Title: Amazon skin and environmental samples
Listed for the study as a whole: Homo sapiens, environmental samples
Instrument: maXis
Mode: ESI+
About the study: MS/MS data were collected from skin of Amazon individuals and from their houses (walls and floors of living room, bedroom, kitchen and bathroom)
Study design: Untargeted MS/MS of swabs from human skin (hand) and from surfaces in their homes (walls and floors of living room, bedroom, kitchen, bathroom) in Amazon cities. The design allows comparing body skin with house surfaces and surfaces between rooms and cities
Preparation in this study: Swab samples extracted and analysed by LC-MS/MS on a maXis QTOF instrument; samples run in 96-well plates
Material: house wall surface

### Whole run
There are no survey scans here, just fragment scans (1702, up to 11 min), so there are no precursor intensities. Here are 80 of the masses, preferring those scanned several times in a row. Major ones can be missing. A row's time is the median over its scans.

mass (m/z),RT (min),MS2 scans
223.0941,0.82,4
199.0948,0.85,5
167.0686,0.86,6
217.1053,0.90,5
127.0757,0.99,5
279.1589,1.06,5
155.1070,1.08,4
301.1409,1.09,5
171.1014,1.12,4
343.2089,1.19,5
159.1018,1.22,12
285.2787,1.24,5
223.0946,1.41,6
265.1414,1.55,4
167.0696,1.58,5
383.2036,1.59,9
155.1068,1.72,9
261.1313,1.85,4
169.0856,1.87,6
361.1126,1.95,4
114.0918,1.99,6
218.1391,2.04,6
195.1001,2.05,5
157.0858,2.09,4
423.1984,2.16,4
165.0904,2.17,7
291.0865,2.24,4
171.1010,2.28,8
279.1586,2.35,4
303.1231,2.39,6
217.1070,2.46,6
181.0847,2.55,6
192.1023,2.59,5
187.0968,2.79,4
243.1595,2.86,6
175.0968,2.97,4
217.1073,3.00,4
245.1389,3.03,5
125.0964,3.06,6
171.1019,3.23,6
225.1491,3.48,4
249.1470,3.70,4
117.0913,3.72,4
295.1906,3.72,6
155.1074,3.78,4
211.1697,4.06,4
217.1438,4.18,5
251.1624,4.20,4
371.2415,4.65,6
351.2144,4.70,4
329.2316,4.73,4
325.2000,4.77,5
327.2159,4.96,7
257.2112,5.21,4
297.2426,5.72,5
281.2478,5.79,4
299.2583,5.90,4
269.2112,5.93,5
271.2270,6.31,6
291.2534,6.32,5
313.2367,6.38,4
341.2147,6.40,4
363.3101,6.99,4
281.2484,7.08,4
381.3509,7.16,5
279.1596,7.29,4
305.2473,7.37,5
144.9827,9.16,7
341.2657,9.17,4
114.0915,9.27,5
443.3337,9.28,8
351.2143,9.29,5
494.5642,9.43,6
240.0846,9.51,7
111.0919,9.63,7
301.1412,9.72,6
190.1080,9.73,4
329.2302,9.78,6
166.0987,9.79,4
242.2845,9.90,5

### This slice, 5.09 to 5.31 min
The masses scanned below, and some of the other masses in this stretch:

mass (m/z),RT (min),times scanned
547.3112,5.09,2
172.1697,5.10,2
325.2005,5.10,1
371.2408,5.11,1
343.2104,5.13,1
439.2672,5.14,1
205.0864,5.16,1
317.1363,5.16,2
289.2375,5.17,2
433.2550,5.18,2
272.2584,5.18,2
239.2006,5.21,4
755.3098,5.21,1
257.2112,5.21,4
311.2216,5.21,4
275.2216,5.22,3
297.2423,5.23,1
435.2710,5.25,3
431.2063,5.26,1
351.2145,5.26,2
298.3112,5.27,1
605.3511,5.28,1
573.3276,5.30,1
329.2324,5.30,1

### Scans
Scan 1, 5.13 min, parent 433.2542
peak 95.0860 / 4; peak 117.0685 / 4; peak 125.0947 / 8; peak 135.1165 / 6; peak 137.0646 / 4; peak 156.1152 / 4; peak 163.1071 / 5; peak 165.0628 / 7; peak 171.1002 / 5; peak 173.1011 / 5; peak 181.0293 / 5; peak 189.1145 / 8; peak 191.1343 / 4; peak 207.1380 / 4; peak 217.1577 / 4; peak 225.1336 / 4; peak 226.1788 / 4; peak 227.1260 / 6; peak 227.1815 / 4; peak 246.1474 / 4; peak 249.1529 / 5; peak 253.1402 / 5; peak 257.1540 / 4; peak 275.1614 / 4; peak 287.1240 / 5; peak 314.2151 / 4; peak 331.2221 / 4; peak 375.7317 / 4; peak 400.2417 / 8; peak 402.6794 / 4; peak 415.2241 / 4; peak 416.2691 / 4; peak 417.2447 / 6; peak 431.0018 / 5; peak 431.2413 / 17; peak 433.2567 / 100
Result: Low-mass fragments fit 163.1071 C6H15N2O3+, 135.1165 C10H15+, 95.0860 C7H11+.

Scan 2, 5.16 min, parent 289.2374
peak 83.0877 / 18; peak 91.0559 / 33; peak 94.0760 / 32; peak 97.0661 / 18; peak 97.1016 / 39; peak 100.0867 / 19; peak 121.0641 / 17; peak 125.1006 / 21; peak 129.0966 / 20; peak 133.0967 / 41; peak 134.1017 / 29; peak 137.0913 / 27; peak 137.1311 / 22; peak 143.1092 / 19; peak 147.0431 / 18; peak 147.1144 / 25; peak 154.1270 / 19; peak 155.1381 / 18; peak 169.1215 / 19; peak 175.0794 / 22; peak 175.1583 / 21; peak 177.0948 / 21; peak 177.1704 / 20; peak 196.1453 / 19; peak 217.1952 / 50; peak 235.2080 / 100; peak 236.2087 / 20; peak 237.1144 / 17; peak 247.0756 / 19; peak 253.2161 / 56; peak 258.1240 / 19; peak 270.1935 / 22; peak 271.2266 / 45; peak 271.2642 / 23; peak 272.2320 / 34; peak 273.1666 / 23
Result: Tentative composition C16H33O4+. This scan alone may not settle the call. Some main peaks are unassigned, so the spectrum may be mixed.

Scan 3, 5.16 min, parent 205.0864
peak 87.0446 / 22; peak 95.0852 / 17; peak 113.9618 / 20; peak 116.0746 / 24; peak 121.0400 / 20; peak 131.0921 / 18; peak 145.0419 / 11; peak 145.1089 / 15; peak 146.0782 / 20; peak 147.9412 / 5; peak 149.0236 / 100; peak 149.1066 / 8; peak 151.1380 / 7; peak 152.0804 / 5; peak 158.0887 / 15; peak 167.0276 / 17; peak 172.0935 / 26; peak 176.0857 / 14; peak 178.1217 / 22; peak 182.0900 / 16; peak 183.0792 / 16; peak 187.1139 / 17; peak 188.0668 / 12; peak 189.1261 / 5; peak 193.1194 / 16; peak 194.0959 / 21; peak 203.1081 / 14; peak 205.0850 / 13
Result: Tentative composition C12H13O3+. Some main peaks are unassigned, so the spectrum may be mixed.

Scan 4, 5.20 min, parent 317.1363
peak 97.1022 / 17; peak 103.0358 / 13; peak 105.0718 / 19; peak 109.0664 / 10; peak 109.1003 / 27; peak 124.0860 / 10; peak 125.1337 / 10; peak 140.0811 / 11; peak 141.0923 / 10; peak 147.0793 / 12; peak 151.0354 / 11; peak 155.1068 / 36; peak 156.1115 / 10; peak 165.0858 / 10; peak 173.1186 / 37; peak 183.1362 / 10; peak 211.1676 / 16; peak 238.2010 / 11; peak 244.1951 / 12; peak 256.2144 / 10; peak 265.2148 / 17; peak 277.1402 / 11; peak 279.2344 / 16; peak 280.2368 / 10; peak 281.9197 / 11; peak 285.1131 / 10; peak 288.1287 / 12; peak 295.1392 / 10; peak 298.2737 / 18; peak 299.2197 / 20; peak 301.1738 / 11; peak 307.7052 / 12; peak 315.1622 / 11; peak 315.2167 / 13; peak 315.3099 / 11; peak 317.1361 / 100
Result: Tentative composition C16H22NaO5+.

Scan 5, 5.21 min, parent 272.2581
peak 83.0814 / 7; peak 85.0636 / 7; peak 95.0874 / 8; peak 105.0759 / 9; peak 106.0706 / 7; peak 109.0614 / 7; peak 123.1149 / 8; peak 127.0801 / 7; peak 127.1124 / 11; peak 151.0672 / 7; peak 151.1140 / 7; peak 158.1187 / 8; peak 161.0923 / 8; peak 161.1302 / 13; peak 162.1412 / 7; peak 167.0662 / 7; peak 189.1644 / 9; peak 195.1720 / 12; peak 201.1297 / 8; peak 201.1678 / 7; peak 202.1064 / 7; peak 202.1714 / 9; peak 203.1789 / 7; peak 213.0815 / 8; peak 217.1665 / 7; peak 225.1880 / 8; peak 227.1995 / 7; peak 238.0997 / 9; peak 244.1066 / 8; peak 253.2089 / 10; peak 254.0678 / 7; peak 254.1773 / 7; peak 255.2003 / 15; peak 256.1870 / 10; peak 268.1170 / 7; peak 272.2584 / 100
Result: Tentative composition C16H34NO2+.

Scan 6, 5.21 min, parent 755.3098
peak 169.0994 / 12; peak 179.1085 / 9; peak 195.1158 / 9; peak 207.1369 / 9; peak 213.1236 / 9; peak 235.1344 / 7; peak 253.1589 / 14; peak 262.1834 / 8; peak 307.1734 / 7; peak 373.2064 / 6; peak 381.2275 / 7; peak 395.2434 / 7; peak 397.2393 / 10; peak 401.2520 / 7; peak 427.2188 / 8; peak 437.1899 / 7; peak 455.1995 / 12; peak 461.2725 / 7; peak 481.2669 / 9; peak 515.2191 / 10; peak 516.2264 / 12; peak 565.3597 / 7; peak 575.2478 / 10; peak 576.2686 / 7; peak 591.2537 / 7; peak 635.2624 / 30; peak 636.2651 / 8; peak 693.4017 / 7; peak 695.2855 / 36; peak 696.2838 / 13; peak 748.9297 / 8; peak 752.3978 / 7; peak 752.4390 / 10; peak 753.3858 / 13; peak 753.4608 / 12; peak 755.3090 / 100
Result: Tentative composition C34H52NaO17+.

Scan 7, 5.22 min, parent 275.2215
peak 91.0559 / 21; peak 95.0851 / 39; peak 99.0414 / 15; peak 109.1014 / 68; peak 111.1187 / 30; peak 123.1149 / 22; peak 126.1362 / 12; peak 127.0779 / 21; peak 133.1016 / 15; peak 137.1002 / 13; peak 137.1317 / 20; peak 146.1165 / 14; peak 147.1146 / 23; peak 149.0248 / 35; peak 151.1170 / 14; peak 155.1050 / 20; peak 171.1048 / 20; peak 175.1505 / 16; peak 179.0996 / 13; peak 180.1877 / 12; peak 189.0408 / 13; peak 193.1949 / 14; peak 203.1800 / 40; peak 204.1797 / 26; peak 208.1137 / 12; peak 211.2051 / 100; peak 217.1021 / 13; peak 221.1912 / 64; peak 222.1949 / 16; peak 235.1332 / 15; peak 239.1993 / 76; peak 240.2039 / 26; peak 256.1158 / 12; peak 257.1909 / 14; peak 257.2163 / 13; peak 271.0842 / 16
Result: The ion is C15H31O4+.

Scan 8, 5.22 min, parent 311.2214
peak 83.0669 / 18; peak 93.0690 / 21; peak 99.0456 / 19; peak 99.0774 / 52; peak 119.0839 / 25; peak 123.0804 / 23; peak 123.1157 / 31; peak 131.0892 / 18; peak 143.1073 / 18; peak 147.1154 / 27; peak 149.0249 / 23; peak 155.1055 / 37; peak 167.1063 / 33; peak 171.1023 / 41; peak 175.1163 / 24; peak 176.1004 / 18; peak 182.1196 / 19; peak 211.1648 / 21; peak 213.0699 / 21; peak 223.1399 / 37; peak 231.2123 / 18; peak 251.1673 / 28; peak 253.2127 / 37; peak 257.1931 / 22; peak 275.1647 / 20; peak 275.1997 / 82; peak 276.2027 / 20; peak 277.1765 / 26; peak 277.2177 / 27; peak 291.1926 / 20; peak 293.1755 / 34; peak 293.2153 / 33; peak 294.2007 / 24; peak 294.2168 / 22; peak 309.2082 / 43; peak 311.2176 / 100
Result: Precursor loses 2 H2O to 275.1997. Low-mass fragments fit 171.1023 C9H15O3+, 143.1073 C8H15O2+.

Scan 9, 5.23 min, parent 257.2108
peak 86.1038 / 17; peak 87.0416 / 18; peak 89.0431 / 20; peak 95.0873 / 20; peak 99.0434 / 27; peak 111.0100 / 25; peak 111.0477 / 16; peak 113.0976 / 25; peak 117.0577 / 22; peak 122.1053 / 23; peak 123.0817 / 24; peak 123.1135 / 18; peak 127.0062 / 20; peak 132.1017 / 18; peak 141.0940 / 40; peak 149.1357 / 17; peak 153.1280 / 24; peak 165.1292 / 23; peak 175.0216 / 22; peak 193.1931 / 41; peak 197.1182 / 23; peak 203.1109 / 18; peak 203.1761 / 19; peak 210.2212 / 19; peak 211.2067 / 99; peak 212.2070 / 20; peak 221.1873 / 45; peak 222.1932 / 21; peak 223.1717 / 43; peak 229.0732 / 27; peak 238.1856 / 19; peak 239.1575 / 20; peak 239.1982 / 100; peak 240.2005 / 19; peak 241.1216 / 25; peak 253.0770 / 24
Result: The ion is C15H29O3+. This scan alone may not settle the call. Some main peaks are unassigned, so the spectrum may be mixed.

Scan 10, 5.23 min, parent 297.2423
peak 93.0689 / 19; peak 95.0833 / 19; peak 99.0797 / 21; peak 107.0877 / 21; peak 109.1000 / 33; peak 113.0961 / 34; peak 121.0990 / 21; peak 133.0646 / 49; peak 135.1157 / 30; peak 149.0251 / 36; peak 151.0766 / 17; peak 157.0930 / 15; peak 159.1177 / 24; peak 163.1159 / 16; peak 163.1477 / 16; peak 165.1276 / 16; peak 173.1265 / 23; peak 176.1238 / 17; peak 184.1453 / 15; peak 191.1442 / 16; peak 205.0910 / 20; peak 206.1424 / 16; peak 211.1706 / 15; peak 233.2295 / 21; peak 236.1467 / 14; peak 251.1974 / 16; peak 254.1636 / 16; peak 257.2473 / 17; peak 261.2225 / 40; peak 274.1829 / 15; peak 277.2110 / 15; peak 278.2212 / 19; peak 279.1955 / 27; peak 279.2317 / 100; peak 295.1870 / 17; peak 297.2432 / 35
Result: The ion is C18H33O3+.

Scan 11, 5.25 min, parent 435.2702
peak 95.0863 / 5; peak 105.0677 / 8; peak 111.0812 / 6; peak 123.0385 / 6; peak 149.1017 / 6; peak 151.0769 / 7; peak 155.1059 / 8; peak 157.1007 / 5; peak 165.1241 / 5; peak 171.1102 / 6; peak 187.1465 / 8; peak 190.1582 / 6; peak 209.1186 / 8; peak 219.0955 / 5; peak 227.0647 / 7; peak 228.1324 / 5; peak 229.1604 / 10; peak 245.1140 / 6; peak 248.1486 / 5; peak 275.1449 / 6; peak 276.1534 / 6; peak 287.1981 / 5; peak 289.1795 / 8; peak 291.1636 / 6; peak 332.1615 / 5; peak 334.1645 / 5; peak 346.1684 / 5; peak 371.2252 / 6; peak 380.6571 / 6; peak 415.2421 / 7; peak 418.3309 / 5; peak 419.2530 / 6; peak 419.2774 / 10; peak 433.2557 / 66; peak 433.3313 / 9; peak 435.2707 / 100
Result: Low-mass fragments fit 157.1007 C12H13+, 111.0812 C7H11O+, 95.0863 C7H11+.

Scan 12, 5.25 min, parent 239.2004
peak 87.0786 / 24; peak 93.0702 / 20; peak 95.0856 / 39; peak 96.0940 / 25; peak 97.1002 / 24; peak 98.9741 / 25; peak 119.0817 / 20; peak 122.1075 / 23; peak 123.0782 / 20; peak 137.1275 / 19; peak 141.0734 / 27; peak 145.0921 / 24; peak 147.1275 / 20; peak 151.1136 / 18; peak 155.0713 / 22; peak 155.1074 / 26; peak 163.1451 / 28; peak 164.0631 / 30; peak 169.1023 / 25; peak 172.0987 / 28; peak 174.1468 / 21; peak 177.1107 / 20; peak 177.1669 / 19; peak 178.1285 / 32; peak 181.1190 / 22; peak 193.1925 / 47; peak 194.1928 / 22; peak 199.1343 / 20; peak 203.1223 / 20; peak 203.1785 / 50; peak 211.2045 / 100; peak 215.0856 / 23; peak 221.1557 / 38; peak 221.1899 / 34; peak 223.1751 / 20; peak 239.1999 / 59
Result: The ion is C15H27O2+.

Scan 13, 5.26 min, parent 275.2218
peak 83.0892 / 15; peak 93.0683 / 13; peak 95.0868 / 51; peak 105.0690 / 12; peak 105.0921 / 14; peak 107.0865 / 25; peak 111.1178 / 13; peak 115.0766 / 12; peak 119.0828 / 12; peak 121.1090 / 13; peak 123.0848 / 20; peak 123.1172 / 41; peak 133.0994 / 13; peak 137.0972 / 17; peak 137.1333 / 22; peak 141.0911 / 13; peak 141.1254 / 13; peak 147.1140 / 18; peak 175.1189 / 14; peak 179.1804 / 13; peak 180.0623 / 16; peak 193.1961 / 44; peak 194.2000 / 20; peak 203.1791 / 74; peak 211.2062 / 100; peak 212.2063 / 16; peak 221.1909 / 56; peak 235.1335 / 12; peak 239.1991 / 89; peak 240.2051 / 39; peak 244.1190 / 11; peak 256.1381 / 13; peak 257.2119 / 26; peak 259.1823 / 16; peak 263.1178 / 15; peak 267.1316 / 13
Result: The ion is C15H31O4+. Confidence 0.99.
Fragment ions:
  105.0690 C8H9+
  107.0865 C8H11+
  111.1178 C8H15+
  123.1172 C9H15+
  137.1333 C10H17+
  141.0911 C8H13O2+
  179.1804 C13H23+
  193.1961 C14H25+
  203.1791 C15H23+
  211.2062 C14H27O+ loss of CH2O2 + H2O
  221.1909 C15H25O+ loss of 3 H2O
  239.1991 C15H27O2+ loss of 2 H2O
  257.2119 C15H29O3+ loss of H2O

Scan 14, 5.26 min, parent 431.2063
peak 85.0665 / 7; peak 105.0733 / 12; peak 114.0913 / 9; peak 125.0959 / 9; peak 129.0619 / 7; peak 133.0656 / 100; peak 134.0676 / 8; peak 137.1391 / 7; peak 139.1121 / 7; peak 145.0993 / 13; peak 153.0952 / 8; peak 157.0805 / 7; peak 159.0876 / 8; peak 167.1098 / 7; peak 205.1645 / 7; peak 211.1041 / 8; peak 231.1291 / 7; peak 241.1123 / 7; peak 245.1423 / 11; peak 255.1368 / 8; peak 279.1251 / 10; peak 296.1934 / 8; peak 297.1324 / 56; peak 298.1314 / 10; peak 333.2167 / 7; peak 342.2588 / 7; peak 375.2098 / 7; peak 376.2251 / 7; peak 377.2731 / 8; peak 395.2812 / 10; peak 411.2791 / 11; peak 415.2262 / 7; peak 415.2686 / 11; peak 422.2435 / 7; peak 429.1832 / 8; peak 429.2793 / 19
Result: Tentative composition C24H31O7+. Confidence 0.81.
Fragment ions:
  125.0959 C8H13O+
  133.0656 C9H9O+
  139.1121 C9H15O+
  255.1368 C17H19O2+
  297.1324 C15H21O6+

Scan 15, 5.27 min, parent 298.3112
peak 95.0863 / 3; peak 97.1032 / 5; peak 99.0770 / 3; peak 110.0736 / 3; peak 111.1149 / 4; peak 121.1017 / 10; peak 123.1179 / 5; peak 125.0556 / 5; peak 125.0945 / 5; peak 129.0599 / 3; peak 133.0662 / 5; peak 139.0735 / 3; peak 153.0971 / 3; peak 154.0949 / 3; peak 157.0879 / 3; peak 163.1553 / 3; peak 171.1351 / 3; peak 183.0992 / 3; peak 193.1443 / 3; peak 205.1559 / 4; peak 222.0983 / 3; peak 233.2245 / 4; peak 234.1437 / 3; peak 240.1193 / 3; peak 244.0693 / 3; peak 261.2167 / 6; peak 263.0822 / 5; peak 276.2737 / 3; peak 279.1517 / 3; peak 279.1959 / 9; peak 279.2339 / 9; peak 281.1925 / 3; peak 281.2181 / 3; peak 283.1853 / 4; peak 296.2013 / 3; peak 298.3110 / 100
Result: Tentative composition C19H40NO+.

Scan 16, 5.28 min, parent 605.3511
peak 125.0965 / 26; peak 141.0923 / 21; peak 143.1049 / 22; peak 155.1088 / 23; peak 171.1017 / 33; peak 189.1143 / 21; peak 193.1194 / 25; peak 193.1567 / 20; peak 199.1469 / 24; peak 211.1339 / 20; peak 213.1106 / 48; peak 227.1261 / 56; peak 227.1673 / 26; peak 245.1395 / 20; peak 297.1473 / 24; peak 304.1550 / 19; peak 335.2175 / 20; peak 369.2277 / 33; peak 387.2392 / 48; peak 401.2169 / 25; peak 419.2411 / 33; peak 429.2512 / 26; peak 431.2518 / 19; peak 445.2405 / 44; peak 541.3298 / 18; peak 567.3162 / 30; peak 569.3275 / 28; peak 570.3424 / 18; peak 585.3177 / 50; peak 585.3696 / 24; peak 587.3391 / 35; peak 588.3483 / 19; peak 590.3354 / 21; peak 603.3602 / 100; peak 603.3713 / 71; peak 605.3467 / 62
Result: Precursor loses H2O to 587.3391, 2 H2O to 569.3275. Low-mass fragments fit 125.0965 C8H13O+.

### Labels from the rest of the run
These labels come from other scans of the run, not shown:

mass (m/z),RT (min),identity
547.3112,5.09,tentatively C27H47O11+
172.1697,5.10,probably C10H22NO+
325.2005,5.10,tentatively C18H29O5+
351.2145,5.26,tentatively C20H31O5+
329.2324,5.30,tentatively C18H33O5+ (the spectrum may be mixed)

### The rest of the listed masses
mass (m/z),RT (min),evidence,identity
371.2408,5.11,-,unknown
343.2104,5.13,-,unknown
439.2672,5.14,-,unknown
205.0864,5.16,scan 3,tentatively C12H13O3+ (the spectrum may be mixed)
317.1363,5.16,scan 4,tentatively C16H22NaO5+
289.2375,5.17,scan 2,tentatively C16H33O4+ (the spectrum may be mixed)
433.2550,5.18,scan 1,unknown
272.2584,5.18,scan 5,tentatively C16H34NO2+
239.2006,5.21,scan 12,probably C15H27O2+
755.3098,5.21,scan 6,tentatively C34H52NaO17+
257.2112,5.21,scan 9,probably C15H29O3+ (the spectrum may be mixed)
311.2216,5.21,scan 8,unknown
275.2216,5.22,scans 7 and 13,probably C15H31O4+
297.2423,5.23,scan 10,probably C18H33O3+
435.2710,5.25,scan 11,unknown
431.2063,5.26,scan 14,tentatively C24H31O7+
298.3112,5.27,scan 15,tentatively C19H40NO+
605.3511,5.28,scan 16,unknown
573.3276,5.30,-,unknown